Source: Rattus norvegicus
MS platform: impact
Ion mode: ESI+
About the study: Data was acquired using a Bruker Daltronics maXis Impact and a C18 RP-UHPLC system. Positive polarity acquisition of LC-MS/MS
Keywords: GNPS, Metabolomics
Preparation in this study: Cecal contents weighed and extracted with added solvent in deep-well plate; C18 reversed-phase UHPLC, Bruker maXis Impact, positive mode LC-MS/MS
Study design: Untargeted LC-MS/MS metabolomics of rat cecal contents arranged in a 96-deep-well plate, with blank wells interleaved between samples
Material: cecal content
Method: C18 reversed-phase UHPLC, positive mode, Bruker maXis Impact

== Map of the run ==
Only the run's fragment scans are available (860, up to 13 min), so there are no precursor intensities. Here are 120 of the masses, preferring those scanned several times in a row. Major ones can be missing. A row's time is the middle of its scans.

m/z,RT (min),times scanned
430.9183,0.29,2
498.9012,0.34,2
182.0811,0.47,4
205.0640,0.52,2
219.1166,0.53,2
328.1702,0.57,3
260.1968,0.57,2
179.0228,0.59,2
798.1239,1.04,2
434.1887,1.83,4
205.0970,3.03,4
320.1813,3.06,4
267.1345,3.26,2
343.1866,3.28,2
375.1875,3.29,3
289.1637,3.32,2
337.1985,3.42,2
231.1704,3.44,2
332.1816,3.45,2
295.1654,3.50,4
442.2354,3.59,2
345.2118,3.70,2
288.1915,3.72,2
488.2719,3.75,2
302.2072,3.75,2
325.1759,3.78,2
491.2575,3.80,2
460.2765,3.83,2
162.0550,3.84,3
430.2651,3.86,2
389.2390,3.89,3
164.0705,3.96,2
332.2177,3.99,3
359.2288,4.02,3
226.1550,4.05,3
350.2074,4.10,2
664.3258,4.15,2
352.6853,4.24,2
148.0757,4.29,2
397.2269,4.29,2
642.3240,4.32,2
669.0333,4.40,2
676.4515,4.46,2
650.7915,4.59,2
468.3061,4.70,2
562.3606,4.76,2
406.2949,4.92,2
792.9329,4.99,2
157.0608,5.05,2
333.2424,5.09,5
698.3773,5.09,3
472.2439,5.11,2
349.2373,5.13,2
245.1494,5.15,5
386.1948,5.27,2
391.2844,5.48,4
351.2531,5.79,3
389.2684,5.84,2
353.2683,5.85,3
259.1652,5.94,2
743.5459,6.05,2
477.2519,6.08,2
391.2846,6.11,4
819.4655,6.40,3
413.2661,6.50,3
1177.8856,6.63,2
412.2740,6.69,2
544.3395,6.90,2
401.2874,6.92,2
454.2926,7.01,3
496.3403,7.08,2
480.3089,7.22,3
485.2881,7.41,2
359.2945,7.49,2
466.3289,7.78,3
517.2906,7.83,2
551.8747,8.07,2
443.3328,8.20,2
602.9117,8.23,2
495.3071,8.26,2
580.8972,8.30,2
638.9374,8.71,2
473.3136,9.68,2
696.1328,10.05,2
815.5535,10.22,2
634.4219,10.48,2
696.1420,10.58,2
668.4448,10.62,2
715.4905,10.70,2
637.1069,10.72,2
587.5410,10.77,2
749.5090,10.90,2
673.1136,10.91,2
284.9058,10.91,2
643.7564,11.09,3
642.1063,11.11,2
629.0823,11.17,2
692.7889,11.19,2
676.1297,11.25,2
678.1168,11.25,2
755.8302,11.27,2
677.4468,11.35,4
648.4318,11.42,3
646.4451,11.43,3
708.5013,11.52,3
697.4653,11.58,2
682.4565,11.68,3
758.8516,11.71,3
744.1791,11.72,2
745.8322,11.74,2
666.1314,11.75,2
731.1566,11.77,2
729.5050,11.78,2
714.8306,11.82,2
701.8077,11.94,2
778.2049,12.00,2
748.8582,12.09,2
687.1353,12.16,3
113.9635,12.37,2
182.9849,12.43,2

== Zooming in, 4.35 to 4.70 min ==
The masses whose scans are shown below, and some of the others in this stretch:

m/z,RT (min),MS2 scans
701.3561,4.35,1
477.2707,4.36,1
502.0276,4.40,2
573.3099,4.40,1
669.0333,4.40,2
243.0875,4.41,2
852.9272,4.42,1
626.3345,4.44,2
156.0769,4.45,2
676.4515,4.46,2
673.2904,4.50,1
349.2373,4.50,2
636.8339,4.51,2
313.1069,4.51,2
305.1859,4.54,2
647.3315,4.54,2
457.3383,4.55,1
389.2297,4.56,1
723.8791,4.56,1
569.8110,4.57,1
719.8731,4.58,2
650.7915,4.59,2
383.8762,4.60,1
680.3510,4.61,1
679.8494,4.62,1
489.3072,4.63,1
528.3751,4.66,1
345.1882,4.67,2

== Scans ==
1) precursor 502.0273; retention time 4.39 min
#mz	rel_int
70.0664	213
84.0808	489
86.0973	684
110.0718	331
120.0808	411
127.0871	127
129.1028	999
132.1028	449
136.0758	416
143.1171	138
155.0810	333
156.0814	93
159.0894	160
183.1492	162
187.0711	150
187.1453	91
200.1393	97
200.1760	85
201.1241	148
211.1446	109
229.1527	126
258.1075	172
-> Low-mass fragments fit 155.0810 C7H11N2O2+, 136.0758 C8H10NO+, 129.1028 C6H13N2O+, 127.0871 C6H11N2O+, 120.0808 C8H10N+, 84.0808 C5H10N+. Possible markers: 136.0758 (tyrosine immonium), 120.0808 (phenylalanine immonium), 84.0808 (lysine or pipecolate immonium).

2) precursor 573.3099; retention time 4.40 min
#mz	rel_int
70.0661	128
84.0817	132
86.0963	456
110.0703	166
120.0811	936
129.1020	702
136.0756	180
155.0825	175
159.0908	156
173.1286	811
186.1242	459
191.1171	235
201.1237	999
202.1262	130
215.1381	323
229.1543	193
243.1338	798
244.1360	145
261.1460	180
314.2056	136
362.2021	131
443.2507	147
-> Low-mass fragments fit 173.1286 C8H17N2O2+, 136.0756 C8H10NO+, 129.1020 C6H13N2O+, 120.0811 C8H10N+, 86.0963 C5H12N+. Possible markers: 136.0756 (tyrosine immonium), 120.0811 (phenylalanine immonium), 86.0963 (leucine or isoleucine immonium).

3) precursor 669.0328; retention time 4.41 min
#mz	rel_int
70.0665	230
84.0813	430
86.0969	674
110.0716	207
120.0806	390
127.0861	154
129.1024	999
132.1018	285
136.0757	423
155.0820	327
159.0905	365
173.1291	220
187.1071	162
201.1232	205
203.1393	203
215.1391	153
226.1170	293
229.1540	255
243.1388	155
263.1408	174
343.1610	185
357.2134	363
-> Low-mass fragments fit 136.0757 C8H10NO+, 132.1018 C6H14NO2+, 129.1024 C6H13N2O+, 127.0861 C6H11N2O+, 120.0806 C8H10N+, 110.0716 C5H8N3+, 86.0969 C5H12N+. Possible markers: 136.0757 (tyrosine immonium), 120.0806 (phenylalanine immonium), 110.0716 (histidine immonium).

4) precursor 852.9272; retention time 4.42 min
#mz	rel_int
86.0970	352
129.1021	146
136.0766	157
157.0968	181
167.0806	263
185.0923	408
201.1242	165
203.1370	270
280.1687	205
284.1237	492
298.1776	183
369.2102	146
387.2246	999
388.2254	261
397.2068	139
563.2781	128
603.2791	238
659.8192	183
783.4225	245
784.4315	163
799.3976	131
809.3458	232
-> Low-mass fragments fit 157.0968 C7H13N2O2+, 129.1021 C6H13N2O+.

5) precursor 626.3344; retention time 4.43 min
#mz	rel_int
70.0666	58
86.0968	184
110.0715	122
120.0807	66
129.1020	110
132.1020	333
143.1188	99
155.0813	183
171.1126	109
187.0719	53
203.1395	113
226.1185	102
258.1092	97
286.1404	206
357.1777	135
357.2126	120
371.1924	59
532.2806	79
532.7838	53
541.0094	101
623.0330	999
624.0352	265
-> Low-mass fragments fit 171.1126 C8H15N2O2+, 155.0813 C7H11N2O2+, 132.1020 C6H14NO2+, 129.1020 C6H13N2O+, 120.0807 C8H10N+, 110.0715 C5H8N3+, 86.0968 C5H12N+. Possible markers: 86.0968 (leucine or isoleucine immonium).

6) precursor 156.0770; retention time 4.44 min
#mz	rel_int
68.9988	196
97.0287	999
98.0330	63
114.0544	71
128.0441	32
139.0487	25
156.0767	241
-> C6H10N3O2+; most likely C6H9N3O2 as [M+H]+. No structure assigned. Estimated probability 0.72.
Peaks:
156.0767: precursor
114.0544: C5H8NO2+ (CH2N2 lost)
97.0287: C5H5O2+ (CH5N3 lost)
Structure candidates for C6H9N3O2 [M+H]+, most likely first:
5-ethyl-2-imino-1,3-diazinane-4,6-dione, CCC1C(=O)NC(=N)NC1=O, p=34%
2-amino-3,5,6,7a-tetrahydrofuro[2,3-d]pyrimidin-4-ol, NC1=NC2OCCC2=C(O)N1, p=4%
none of these, p=62%

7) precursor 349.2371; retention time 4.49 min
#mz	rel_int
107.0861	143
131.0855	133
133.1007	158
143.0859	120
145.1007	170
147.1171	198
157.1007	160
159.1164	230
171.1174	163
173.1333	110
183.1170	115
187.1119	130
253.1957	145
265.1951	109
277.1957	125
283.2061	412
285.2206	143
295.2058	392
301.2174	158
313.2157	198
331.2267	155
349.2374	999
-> [M+H]+ of C21H32O4; best candidate, uncertain: Alfadolone, CC12CC(=O)C3C(CCC4CC(O)CCC43C)C1CCC2C(=O)CO. Estimated probability 0.64. Class: Steroids and steroid derivatives.
Peaks:
349.2374: precursor
331.2267: C21H31O3+ (H2O lost)
313.2157: C21H29O2+ (2 H2O lost)
295.2058: C21H27O+ (3 H2O lost)
285.2206: C20H29O+ (CH2O2 + H2O lost)
283.2061: C20H27O+
277.1957: C21H25+
265.1951: C20H25+
253.1957: C19H25+
187.1119: C13H15O+
183.1170: C14H15+
173.1333: C13H17+
171.1174: C13H15+
159.1164: C12H15+
157.1007: C12H13+
147.1171: C11H15+
145.1007: C11H13+
143.0859: C11H11+
133.1007: C10H13+
131.0855: C10H11+
107.0861: C8H11+
Structure candidates for C21H32O4 [M+H]+, most likely first:
Alfadolone, CC12CC(=O)C3C(CCC4CC(O)CCC43C)C1CCC2C(=O)CO, p=64%
17alpha,21-Dihydroxypregnenolone, CC12CCC(O)CC1=CCC1C2CCC2(C)C1CCC2(O)C(=O)CO, p=11%
CC(=O)C1CCC2C3CCC4CC(O)CCC4(C)C3C3CC12C(O)O3, p=4%
CC(=O)C1C(O)CC2C3CCC4CC(O)CCC4(C)C3CC(=O)C21C, p=3%
none of these, p=18%

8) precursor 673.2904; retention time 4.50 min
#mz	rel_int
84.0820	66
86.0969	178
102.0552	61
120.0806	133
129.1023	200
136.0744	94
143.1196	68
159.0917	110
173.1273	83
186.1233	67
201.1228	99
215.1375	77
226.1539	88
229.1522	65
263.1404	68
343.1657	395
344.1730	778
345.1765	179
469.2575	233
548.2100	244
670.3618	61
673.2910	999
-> Low-mass fragments fit 159.0917 C10H11N2+, 129.1023 C6H13N2O+, 120.0806 C8H10N+, 102.0552 C4H8NO2+, 86.0969 C5H12N+. Possible markers: 120.0806 (phenylalanine immonium), 86.0969 (leucine or isoleucine immonium).

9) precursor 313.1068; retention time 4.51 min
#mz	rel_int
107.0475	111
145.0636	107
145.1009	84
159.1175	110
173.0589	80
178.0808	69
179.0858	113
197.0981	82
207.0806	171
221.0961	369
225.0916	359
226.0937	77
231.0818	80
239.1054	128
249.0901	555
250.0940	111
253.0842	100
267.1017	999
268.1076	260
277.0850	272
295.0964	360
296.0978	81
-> C18H17O5+; most likely C18H16O5 as [M+H]+. No structure assigned. Estimated probability 0.88.
Peaks:
295.0964: C18H15O4+ (H2O lost)
277.0850: C18H13O3+ (2 H2O lost)
267.1017: C17H15O3+ (CH2O2 lost)
249.0901: C17H13O2+ (CH2O2 + H2O lost)
225.0916: C15H13O2+ (C3H4O3 lost)
221.0961: C16H13O+ (C2H4O4 lost)
207.0806: C15H11O+
179.0858: C14H11+
173.0589: C11H9O2+
145.1009: C11H13+

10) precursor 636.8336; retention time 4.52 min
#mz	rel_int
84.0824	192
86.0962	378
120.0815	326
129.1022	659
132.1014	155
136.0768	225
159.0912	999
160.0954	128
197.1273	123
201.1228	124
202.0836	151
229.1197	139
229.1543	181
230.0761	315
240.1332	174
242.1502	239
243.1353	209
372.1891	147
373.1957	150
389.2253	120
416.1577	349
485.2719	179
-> Low-mass fragments fit 159.0912 C10H11N2+, 132.1014 C6H14NO2+, 129.1022 C6H13N2O+, 86.0962 C5H12N+. Possible markers: 159.0912 (tryptophan immonium).

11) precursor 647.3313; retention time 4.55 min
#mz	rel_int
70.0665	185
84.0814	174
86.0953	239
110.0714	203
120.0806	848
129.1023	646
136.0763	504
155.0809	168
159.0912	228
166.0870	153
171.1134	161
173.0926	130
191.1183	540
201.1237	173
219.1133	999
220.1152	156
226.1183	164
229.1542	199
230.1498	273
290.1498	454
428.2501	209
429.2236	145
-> Low-mass fragments fit 173.0926 C7H13N2O3+, 159.0912 C10H11N2+, 129.1023 C6H13N2O+, 120.0806 C8H10N+, 110.0714 C5H8N3+. Possible markers: 159.0912 (tryptophan immonium), 120.0806 (phenylalanine immonium), 110.0714 (histidine immonium).

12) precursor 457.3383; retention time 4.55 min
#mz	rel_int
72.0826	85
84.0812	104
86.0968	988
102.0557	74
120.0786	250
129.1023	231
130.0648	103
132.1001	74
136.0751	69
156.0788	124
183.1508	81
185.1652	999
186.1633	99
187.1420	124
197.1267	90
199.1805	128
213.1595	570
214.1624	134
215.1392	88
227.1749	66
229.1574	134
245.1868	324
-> C23H45N4O5+; most likely C23H44N4O5 as [M+H]+. No structure assigned. Estimated probability 0.95.
Peaks:
245.1868: C12H25N2O3+
229.1574: C14H19N3+•
227.1749: C12H23N2O2+
215.1392: C10H19N2O3+
213.1595: C11H21N2O2+
199.1805: C11H23N2O+
185.1652: C10H21N2O+
136.0751: C8H10NO+
130.0648: C9H8N+
129.1023: C6H13N2O+
102.0557: C4H8NO2+
86.0968: C5H12N+
84.0812: C5H10N+

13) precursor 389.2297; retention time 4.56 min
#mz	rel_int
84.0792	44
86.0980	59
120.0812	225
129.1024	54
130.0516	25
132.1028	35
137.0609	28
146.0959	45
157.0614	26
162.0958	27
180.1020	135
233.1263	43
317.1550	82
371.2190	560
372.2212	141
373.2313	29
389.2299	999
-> Candidate ion formulas, none certain: C19H29N6O3+, score 0.71. Top candidate: [M+H]+ of C19H28N6O3. Assuming C19H29N6O3+: fragment formulas: 371.2190 C19H27N6O2+, 180.1020 C10H14NO2+, 157.0614 C6H9N2O3+, 146.0959 C10H12N+, 132.1028 C6H14NO2+, 129.1024 C6H13N2O+, 120.0812 C8H10N+. Precursor loses H2O to 371.2190.

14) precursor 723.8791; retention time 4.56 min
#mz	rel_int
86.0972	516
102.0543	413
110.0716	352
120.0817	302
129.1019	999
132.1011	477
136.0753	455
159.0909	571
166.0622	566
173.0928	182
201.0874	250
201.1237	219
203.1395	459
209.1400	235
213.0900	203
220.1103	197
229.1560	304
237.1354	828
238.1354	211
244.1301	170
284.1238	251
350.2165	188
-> Low-mass fragments fit 136.0753 C8H10NO+, 129.1019 C6H13N2O+, 110.0716 C5H8N3+. Possible markers: 136.0753 (tyrosine immonium), 110.0716 (histidine immonium).

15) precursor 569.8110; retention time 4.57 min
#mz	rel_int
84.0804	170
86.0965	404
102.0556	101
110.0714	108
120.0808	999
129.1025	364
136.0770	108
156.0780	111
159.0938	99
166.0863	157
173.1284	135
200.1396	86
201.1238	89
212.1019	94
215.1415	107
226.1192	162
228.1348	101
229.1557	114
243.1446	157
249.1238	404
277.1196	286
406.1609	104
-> Low-mass fragments fit 173.1284 C8H17N2O2+, 166.0863 C9H12NO2+, 129.1025 C6H13N2O+, 120.0808 C8H10N+, 110.0714 C5H8N3+, 86.0965 C5H12N+, 84.0804 C5H10N+. Possible markers: 120.0808 (phenylalanine immonium), 86.0965 (leucine or isoleucine immonium), 84.0804 (lysine or pipecolate immonium).

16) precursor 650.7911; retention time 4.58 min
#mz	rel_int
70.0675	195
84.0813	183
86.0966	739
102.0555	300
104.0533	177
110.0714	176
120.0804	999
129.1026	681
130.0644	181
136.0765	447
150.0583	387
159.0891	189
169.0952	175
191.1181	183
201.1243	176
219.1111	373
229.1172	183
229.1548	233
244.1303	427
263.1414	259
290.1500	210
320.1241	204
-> Low-mass fragments fit 129.1026 C6H13N2O+, 120.0804 C8H10N+, 110.0714 C5H8N3+, 102.0555 C4H8NO2+, 86.0966 C5H12N+, 84.0813 C5H10N+. Possible markers: 120.0804 (phenylalanine immonium), 110.0714 (histidine immonium), 86.0966 (leucine or isoleucine immonium).

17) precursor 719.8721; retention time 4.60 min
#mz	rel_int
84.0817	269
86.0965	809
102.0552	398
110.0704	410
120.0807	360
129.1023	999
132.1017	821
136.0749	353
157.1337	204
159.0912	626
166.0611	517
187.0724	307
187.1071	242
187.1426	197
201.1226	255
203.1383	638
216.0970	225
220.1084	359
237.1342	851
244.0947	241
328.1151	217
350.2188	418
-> Low-mass fragments fit 159.0912 C10H11N2+, 157.1337 C8H17N2O+, 132.1017 C6H14NO2+, 129.1023 C6H13N2O+, 120.0807 C8H10N+, 102.0552 C4H8NO2+, 86.0965 C5H12N+. Possible markers: 159.0912 (tryptophan immonium), 120.0807 (phenylalanine immonium), 86.0965 (leucine or isoleucine immonium).

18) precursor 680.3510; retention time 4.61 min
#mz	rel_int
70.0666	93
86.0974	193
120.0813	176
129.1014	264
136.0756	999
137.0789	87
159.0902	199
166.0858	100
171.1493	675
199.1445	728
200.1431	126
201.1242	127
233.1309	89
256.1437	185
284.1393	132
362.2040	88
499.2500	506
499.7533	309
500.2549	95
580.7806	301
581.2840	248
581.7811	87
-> Low-mass fragments fit 171.1493 C9H19N2O+, 136.0756 C8H10NO+, 120.0813 C8H10N+. Possible markers: 136.0756 (tyrosine immonium), 120.0813 (phenylalanine immonium).

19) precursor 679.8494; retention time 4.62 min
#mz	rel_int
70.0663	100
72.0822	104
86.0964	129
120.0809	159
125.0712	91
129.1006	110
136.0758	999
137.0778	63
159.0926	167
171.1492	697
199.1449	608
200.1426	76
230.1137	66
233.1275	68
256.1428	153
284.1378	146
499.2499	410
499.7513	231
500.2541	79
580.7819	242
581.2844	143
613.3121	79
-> Low-mass fragments fit 171.1492 C9H19N2O+, 136.0758 C8H10NO+, 125.0712 C6H9N2O+, 120.0809 C8H10N+, 86.0964 C5H12N+. Possible markers: 136.0758 (tyrosine immonium), 120.0809 (phenylalanine immonium).

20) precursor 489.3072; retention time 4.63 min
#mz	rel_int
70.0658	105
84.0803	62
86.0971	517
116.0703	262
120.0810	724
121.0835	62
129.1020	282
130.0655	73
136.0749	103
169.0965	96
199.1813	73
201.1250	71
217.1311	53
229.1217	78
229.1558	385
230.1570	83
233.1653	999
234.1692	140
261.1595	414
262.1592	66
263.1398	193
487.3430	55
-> C26H41N4O5+; most likely C26H40N4O5 as [M+H]+. No structure assigned. Estimated probability 0.93. Class: Polypeptides. A better scan would help confirm this.
Peaks:
263.1398: C14H19N2O3+
262.1592: C19H20N+
261.1595: C15H21N2O2+
233.1653: C14H21N2O+
229.1217: C15H17O2+
199.1813: C11H23N2O+
169.0965: C8H13N2O2+
136.0749: C8H10NO+
130.0655: C9H8N+
129.1020: C6H13N2O+
120.0810: C8H10N+
116.0703: C5H10NO2+
86.0971: C5H12N+
84.0803: C5H10N+
70.0658: C4H8N+

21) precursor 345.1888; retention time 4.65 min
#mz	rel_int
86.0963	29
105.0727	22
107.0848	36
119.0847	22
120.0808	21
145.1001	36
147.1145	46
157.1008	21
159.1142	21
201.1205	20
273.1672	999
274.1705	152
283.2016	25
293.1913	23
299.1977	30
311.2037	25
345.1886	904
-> C15H30NaO7+; most likely C15H30O7 as [M+Na]+. No structure assigned. A better scan would help confirm this. Estimated probability 0.84.
Peaks:
345.1886: precursor
273.1672: C12H26NaO5+ (C3H4O2 lost)
Structure candidates for C15H30O7 [M+Na]+, most likely first:
CCCCOCCOCCOCCOCCOCCC(=O)O, p=39%
CC(O)COC(C)COC(C)COC(C)COCCC(=O)O, p=7%
none of these, p=54%

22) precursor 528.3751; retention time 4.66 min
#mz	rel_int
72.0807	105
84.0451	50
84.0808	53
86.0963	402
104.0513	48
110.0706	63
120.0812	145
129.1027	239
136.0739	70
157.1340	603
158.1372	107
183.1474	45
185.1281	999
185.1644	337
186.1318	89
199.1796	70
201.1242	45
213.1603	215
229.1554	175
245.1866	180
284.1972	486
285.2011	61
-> C26H50N5O6+; most likely C26H49N5O6 as [M+H]+. No structure assigned. Estimated probability 0.96.
Peaks:
284.1972: C14H26N3O3+
245.1866: C12H25N2O3+
229.1554: C11H21N2O3+
213.1603: C11H21N2O2+
201.1242: C9H17N2O3+
199.1796: C11H23N2O+
185.1644: C10H21N2O+
185.1281: C9H17N2O2+
157.1340: C8H17N2O+
129.1027: C6H13N2O+
120.0812: C8H10N+
110.0706: C5H8N3+
86.0963: C5H12N+
84.0808: C5H10N+
84.0451: C4H6NO+
72.0807: C4H10N+

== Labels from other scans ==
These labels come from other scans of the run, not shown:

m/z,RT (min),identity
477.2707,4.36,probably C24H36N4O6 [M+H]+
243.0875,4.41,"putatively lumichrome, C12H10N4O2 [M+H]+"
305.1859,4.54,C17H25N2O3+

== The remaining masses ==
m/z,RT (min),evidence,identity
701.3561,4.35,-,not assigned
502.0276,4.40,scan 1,not assigned
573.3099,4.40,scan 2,not assigned
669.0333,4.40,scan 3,not assigned
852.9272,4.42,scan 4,not assigned
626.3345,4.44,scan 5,not assigned
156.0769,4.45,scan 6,probably C6H9N3O2 [M+H]+
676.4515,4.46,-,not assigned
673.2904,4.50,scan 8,not assigned
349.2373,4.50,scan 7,"tentatively Alfadolone, C21H32O4 [M+H]+"
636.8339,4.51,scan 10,not assigned
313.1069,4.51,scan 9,probably C18H16O5 [M+H]+
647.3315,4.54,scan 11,not assigned
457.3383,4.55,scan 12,probably C23H44N4O5 [M+H]+
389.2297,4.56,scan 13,not assigned
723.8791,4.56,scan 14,not assigned
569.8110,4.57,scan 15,not assigned
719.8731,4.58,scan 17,not assigned
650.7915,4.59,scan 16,not assigned
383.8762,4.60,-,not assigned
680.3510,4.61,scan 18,not assigned
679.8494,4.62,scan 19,not assigned
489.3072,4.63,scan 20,probably C26H40N4O5 [M+H]+
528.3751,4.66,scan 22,probably C26H49N5O6 [M+H]+
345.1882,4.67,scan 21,probably C15H30O7 [M+Na]+